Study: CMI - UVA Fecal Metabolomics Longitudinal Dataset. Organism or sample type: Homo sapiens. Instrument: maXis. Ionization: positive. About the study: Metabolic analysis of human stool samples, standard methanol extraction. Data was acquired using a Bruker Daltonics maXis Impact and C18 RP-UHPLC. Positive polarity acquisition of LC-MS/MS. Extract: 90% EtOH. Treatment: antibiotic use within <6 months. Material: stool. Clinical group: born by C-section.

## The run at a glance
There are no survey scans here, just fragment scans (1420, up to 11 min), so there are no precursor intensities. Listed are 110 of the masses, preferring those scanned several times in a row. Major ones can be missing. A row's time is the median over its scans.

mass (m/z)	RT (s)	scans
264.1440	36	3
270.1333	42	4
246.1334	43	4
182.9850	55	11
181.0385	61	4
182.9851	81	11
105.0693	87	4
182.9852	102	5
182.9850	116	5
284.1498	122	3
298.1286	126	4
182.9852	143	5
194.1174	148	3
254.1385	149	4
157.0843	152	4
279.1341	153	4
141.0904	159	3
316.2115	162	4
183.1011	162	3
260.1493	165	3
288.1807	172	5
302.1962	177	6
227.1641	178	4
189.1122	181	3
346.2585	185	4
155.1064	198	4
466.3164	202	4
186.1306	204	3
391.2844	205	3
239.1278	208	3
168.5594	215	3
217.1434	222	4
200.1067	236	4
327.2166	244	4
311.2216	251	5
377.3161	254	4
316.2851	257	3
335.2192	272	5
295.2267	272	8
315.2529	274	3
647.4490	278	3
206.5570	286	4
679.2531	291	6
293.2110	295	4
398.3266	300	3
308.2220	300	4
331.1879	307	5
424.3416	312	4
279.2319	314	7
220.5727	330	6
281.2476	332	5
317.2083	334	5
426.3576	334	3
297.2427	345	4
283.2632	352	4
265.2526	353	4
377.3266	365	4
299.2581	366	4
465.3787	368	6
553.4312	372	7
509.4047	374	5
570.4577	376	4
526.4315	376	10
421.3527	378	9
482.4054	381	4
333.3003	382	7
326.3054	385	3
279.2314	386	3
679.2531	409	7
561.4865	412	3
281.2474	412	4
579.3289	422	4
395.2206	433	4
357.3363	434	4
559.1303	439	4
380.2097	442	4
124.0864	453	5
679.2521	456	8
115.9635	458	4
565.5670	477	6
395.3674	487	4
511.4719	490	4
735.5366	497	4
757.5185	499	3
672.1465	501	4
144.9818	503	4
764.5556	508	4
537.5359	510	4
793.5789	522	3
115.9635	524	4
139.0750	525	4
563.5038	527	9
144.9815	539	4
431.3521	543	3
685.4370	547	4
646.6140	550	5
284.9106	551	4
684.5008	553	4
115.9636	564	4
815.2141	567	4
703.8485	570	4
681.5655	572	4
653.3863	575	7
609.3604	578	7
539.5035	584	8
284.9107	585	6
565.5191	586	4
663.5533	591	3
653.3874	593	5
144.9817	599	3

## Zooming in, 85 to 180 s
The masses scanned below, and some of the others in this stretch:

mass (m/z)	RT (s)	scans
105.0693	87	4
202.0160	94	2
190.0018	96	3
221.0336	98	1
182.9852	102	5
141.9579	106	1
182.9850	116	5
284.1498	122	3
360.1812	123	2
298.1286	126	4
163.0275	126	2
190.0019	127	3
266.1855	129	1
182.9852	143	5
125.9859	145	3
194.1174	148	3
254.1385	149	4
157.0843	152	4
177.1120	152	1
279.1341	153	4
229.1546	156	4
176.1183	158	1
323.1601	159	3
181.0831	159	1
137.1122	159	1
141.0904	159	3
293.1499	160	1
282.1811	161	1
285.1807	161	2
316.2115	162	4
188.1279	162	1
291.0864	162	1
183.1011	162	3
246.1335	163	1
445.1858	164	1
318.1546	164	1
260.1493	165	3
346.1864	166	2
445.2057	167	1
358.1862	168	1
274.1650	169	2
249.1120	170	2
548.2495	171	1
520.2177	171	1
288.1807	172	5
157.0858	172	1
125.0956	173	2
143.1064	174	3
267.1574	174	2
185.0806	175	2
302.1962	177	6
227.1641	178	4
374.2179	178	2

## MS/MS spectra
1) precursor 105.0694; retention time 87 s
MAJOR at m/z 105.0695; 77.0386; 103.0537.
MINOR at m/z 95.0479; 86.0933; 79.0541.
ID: Best ion formula, uncertain: C8H9+.

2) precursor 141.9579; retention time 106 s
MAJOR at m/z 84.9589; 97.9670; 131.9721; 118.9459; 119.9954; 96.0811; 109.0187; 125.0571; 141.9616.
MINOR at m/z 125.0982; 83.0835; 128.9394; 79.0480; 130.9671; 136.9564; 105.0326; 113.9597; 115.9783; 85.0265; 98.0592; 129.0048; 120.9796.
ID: Reads as inorganic or metal-containing ion.

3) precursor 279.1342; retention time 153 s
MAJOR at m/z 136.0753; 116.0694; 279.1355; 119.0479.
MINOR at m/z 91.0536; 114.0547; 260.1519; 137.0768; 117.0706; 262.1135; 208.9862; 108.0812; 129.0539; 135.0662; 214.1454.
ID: C14H18N2O4, [M+H]+: tyrosyl-proline or an isomer (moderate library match). NC(Cc1ccc(O)cc1)C(=O)N1CCCC1C(=O)O.
Assigned peaks: 91.0536 C7H7+; 114.0547 C5H8NO2+; 116.0694 C5H10NO2+; 119.0479 C8H7O+; 136.0753 C8H10NO+; 279.1355 C14H19N2O4+ (precursor)

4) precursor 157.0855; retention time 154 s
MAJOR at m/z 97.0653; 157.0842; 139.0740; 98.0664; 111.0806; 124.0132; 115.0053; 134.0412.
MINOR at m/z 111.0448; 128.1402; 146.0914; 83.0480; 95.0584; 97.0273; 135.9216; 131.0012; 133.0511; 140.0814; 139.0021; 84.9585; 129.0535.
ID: Composition C8H13O3+; not identified further.
Assigned peaks: 83.0480 C5H7O+ (C3H6O2 lost); 97.0273 C5H5O2+ (C3H8O lost); 97.0653 C6H9O+ (C2H4O2 lost); 111.0806 C7H11O+ (CH2O2 lost); 129.0535 C6H9O3+ (C2H4 lost); 139.0740 C8H11O2+ (H2O lost); 157.0842 C8H13O3+ (precursor)

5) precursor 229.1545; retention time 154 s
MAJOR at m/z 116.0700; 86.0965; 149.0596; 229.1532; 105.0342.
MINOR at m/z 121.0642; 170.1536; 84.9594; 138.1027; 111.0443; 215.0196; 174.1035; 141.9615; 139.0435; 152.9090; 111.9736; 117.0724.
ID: C11H21N2O3+; most likely C11H20N2O3 as [M+H]+. No structure assigned.
Assigned peaks: 86.0965 C5H12N+; 105.0342 C7H5O+; 116.0700 C5H10NO2+; 121.0642 C8H9O+; 170.1536 C10H20NO+ (CHNO2 lost); 229.1532 C11H21N2O3+ (precursor)
Candidates for C11H20N2O3 [M+H]+, with the chance of each: H-Ile-Pro-OH, CCC(C)C(N)C(=O)N1CCCC1C(=O)O (14%); Leucylproline, CC(C)CC(N)C(=O)N1CCCC1C(=O)O (7%); none of these (79%)

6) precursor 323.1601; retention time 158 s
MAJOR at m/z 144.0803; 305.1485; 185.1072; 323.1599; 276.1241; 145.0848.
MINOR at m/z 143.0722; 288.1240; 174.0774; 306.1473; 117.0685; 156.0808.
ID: C16H23N2O5+; most likely C16H22N2O5 as [M+H]+. No structure assigned.
Assigned peaks: 144.0803 C10H10N+; 185.1072 C12H13N2+; 305.1485 C16H21N2O4+ (H2O lost)
Candidates for C16H22N2O5 [M+H]+, with the chance of each: OCC1OC(O)C(NCCc2c[nH]c3ccccc23)C(O)C1O (in silico) (9%); O=CC(NCCc1c[nH]c2ccccc12)C(O)C(O)C(O)CO (in silico) (3%); OCC1OC(NCCc2c[nH]c3ccccc23)C(O)C(O)C1O (in silico) (3%); none of these (85%)

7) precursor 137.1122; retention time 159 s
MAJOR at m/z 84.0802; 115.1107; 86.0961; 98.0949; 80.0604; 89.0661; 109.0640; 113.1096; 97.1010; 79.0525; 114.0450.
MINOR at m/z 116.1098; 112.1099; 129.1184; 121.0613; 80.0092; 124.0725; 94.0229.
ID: No annotation.

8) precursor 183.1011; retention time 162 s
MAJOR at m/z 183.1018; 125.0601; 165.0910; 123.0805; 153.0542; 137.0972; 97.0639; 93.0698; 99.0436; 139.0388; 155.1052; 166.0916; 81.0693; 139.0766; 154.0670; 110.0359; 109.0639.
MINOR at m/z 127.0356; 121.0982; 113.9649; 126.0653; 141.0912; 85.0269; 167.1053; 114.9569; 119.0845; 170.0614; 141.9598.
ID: C10H15O3+; most likely C10H14O3 as [M+H]+. No structure assigned.
Assigned peaks: 81.0693 C6H9+; 93.0698 C7H9+ (C3H6O3 lost); 97.0639 C6H9O+ (C4H6O2 lost); 99.0436 C5H7O2+ (C5H8O lost); 109.0639 C7H9O+ (C3H6O2 lost); 110.0359 C6H6O2+•; 119.0845 C9H11+ (CH2O2 + H2O lost); 123.0805 C8H11O+ (C2H4O2 lost); 125.0601 C7H9O2+ (C3H6O lost); 139.0388 C7H7O3+ (C3H8 lost); 141.0912 C8H13O2+ (C2H2O lost); 153.0542 C8H9O3+ (C2H6 lost); 155.1052 C9H15O2+ (CO lost); 165.0910 C10H13O2+ (H2O lost); 183.1018 C10H15O3+ (precursor)

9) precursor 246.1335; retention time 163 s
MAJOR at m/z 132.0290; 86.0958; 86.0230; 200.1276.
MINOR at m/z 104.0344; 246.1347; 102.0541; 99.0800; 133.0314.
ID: C11H20NO5+; most likely C11H19NO5 as [M+H]+. No structure assigned. Likely class: Carboxylic acids and derivatives.
Assigned peaks: 86.0230 C3H4NO2+; 86.0958 C5H12N+; 99.0800 C6H11O+; 102.0541 C4H8NO2+; 104.0344 C3H6NO3+; 132.0290 C4H6NO4+; 200.1276 C10H18NO3+ (CH2O2 lost); 246.1347 C11H20NO5+ (precursor)
Candidates for C11H19NO5 [M+H]+, with the chance of each: CCCCCC(=O)CC(NCC(=O)O)C(=O)O (in silico) (20%); none of these (80%)

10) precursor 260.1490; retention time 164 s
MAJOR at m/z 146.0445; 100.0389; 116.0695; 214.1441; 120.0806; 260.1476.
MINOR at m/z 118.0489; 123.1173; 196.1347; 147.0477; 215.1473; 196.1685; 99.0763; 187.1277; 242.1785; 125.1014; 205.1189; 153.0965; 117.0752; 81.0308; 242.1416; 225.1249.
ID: C12H22NO5+; most likely C12H21NO5 as [M+H]+. No structure assigned. Likely class: Carboxylic acids and derivatives.
Assigned peaks: 100.0389 C4H6NO2+; 116.0695 C5H10NO2+; 118.0489 C4H8NO3+; 120.0806 C8H10N+; 123.1173 C9H15+; 146.0445 C5H8NO4+; 214.1441 C11H20NO3+ (CH2O2 lost); 260.1476 C12H22NO5+ (precursor)
Candidates for C12H21NO5 [M+H]+, with the chance of each: CCCCCC(=O)CC(NC(C)C(=O)O)C(=O)O (in silico) (20%); none of these (80%)

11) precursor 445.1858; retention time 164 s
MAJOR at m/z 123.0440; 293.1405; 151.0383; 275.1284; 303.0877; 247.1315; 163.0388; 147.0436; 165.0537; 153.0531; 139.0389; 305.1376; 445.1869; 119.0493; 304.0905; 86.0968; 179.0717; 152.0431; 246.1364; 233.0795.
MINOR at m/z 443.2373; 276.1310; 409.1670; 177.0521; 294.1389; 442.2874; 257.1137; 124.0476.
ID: Low-mass fragments fit 139.0389 C7H7O3+, 123.0440 C7H7O2+, 86.0968 C5H12N+.

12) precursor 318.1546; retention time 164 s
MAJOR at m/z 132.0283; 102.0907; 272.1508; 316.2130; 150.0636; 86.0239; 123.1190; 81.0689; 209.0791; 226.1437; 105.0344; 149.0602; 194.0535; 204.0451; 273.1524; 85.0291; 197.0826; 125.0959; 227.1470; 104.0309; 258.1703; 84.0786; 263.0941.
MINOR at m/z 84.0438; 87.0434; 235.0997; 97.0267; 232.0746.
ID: Low-mass fragments fit 125.0959 C8H13O+, 87.0434 C4H7O2+, 86.0239 C3H4NO2+, 85.0291 C4H5O2+, 84.0438 C4H6NO+, 81.0689 C6H9+.

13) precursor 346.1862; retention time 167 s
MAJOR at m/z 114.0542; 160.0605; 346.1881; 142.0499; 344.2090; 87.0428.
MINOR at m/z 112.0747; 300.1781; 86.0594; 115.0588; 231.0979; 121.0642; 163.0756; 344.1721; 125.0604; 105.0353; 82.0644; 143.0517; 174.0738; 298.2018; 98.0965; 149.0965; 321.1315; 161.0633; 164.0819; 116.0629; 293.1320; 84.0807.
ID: Low-mass fragments fit 142.0499 C6H8NO3+, 114.0542 C5H8NO2+, 87.0428 C4H7O2+, 86.0594 C4H8NO+.

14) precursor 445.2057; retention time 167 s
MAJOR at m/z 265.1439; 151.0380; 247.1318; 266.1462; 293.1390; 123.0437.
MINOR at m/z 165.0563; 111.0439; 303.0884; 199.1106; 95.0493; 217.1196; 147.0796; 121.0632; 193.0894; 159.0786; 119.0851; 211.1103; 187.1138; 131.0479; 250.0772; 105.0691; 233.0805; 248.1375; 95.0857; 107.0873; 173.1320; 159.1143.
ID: [M+H]+ of C21H32O10; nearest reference CC(C=CC1(O)C2(C)COC1(C)CC(OC1OC(CO)C(O)C(O)C1O)C2)=CC(=O)O, or a close isomer.
Assigned peaks: 95.0493 C6H7O+; 95.0857 C7H11+; 105.0691 C8H9+; 111.0439 C6H7O2+; 119.0851 C9H11+; 147.0796 C10H11O+; 173.1320 C13H17+; 199.1106 C14H15O+; 211.1103 C15H15O+; 247.1318 C15H19O3+; 265.1439 C15H21O4+

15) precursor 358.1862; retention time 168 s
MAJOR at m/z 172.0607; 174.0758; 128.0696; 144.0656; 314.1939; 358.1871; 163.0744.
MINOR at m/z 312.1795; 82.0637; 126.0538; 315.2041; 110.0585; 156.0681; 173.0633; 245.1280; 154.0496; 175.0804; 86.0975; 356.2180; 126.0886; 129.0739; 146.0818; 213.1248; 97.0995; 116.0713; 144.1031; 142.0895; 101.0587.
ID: Level 4: C17H28NO7+.
Assigned peaks: 82.0637 C5H8N+; 126.0538 C6H8NO2+; 128.0696 C6H10NO2+; 144.0656 C6H10NO3+; 154.0496 C7H8NO3+; 163.0744 C10H11O2+; 172.0607 C7H10NO4+; 174.0758 C7H12NO4+; 312.1795 C16H26NO5+ (CH2O2 lost); 314.1939 C16H28NO5+ (CO2 lost); 358.1871 C17H28NO7+ (precursor)

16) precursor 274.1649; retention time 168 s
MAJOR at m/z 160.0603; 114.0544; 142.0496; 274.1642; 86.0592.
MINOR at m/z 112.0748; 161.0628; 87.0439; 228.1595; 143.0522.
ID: C13H24NO5+; most likely C13H23NO5 as [M+H]+. No structure assigned. Likely class: Carboxylic acids and derivatives.
Assigned peaks: 86.0592 C4H8NO+; 87.0439 C4H7O2+; 112.0748 C6H10NO+; 114.0544 C5H8NO2+; 142.0496 C6H8NO3+; 160.0603 C6H10NO4+; 228.1595 C12H22NO3+ (CH2O2 lost); 274.1642 C13H24NO5+ (precursor)
Candidates for C13H23NO5 [M+H]+, with the chance of each: CCCCCC(=O)CC(NCCCC(=O)O)C(=O)O (in silico) (21%); none of these (79%)

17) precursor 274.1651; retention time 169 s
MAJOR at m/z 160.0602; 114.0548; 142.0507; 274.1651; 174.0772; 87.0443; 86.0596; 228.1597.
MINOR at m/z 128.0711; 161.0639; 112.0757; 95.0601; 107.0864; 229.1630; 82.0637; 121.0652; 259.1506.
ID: C13H24NO5+; most likely C13H23NO5 as [M+H]+. No structure assigned.
Assigned peaks: 86.0596 C4H8NO+; 87.0443 C4H7O2+; 112.0757 C6H10NO+; 114.0548 C5H8NO2+; 128.0711 C6H10NO2+; 160.0602 C6H10NO4+; 228.1597 C12H22NO3+ (CH2O2 lost); 274.1651 C13H24NO5+ (precursor)
Candidates for C13H23NO5 [M+H]+, with the chance of each: CCCCCC(=O)CC(NCCCC(=O)O)C(=O)O (in silico) (21%); none of these (79%)

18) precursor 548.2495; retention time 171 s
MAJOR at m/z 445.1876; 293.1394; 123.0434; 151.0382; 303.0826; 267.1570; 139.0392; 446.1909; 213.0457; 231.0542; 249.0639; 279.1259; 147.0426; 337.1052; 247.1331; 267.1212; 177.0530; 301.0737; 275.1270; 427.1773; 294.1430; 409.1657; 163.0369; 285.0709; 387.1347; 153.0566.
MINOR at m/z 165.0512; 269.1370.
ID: Composition C28H38NO10+; not identified further.
Assigned peaks: 123.0434 C7H7O2+; 139.0392 C7H7O3+; 147.0426 C9H7O2+; 151.0382 C8H7O3+; 153.0566 C11H7N+•; 177.0530 C10H9O3+; 247.1331 C15H19O3+; 267.1212 C14H19O5+; 267.1570 C15H23O4+; 269.1370 C14H21O5+; 275.1270 C16H19O4+; 279.1259 C18H17NO2+•; 293.1394 C19H19NO2+•; 301.0737 C19H11NO3+•; 427.1773 C27H25NO4+•; 445.1876 C27H27NO5+•

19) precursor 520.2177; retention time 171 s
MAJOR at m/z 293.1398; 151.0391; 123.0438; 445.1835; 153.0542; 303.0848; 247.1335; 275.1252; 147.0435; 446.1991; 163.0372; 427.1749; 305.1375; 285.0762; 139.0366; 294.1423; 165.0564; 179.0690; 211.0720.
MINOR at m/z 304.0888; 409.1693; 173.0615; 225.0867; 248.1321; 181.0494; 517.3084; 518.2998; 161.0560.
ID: Best ion formula, uncertain: C26H34NO10+. A better scan would help confirm this.
Assigned peaks: 123.0438 C7H7O2+; 147.0435 C9H7O2+; 151.0391 C8H7O3+; 153.0542 C8H9O3+; 165.0564 C12H7N+•; 179.0690 C10H11O3+; 181.0494 C9H9O4+; 247.1335 C15H19O3+; 275.1252 C16H19O4+; 285.0762 C16H13O5+; 293.1398 C19H19NO2+•; 303.0848 C16H15O6+; 305.1375 C17H21O5+; 427.1749 C24H27O7+ (C2H7NO3 lost); 445.1835 C24H29O8+ (C2H5NO2 lost)

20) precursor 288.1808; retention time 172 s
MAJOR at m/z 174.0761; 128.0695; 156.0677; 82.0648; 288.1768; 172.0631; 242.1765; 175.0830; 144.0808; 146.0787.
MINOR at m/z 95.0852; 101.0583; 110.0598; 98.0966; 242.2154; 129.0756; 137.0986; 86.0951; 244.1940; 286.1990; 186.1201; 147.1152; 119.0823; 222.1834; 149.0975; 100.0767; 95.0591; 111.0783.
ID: C14H26NO5+; most likely C14H25NO5 as [M+H]+. No structure assigned.
Assigned peaks: 82.0648 C5H8N+; 86.0951 C5H12N+; 95.0852 C7H11+; 98.0966 C6H12N+; 101.0583 C5H9O2+; 110.0598 C6H8NO+; 128.0695 C6H10NO2+; 144.0808 C10H10N+; 174.0761 C7H12NO4+; 288.1768 C14H26NO5+ (precursor)

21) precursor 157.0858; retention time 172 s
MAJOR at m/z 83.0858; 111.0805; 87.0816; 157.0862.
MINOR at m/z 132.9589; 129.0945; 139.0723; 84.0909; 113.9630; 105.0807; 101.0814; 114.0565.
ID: Composition C8H13O3+; not identified further. Another ion of the same compound would help confirm this.
Assigned peaks: 83.0858 C6H11+ (C2H2O3 lost); 111.0805 C7H11O+ (CH2O2 lost); 157.0862 C8H13O3+ (precursor)

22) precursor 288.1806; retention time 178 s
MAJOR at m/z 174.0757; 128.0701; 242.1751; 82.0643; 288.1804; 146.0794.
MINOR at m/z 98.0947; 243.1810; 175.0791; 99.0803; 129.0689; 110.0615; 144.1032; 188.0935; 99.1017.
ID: C14H26NO5+; most likely C14H25NO5 as [M+H]+. No structure assigned.
Assigned peaks: 82.0643 C5H8N+; 99.0803 C6H11O+; 128.0701 C6H10NO2+; 129.0689 C10H9+; 174.0757 C7H12NO4+; 242.1751 C13H24NO3+ (CH2O2 lost); 288.1804 C14H26NO5+ (precursor)

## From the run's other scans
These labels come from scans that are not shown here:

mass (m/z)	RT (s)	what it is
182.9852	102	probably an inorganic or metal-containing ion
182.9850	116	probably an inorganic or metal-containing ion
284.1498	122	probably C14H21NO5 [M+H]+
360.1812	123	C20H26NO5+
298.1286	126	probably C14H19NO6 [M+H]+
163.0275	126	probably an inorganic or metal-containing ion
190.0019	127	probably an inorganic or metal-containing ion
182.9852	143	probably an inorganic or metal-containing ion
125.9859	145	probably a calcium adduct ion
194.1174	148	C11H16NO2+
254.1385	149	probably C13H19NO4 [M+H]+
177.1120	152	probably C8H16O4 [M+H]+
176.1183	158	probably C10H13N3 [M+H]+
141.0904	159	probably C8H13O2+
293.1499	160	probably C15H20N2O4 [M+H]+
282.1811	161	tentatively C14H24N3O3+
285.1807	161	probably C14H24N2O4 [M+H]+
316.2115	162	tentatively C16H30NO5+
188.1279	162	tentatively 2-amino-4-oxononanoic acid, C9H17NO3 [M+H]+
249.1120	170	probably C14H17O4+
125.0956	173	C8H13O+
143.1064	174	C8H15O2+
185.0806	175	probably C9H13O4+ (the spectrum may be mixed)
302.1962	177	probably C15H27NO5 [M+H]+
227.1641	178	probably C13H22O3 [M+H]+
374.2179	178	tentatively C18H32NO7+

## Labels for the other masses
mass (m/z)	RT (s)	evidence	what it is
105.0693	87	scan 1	tentatively C8H9+
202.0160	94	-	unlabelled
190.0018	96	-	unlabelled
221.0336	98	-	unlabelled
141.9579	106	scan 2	probably an inorganic or metal-containing ion
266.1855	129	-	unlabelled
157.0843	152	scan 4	C8H13O3+
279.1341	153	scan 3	tentatively tyrosyl-proline or an isomer, C14H18N2O4 [M+H]+
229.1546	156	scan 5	probably C11H20N2O3 [M+H]+
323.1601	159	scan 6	probably C16H22N2O5 [M+H]+
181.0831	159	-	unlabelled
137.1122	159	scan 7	unlabelled
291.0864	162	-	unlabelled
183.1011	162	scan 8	probably C10H14O3 [M+H]+
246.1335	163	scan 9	probably C11H19NO5 [M+H]+
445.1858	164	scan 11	unlabelled
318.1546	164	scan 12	unlabelled
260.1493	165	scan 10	probably C12H21NO5 [M+H]+
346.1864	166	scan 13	unlabelled
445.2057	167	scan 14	tentatively CC(C=CC1(O)C2(C)COC1(C)CC(OC1OC(CO)C(O)C(O)C1O)C2)=CC(=O)O or an isomer, C21H32O10 [M+H]+
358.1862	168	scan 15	C17H28NO7+
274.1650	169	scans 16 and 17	probably C13H23NO5 [M+H]+
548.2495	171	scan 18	C28H38NO10+
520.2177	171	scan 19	tentatively C26H34NO10+
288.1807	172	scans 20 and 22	probably C14H25NO5 [M+H]+
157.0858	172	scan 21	probably C8H13O3+
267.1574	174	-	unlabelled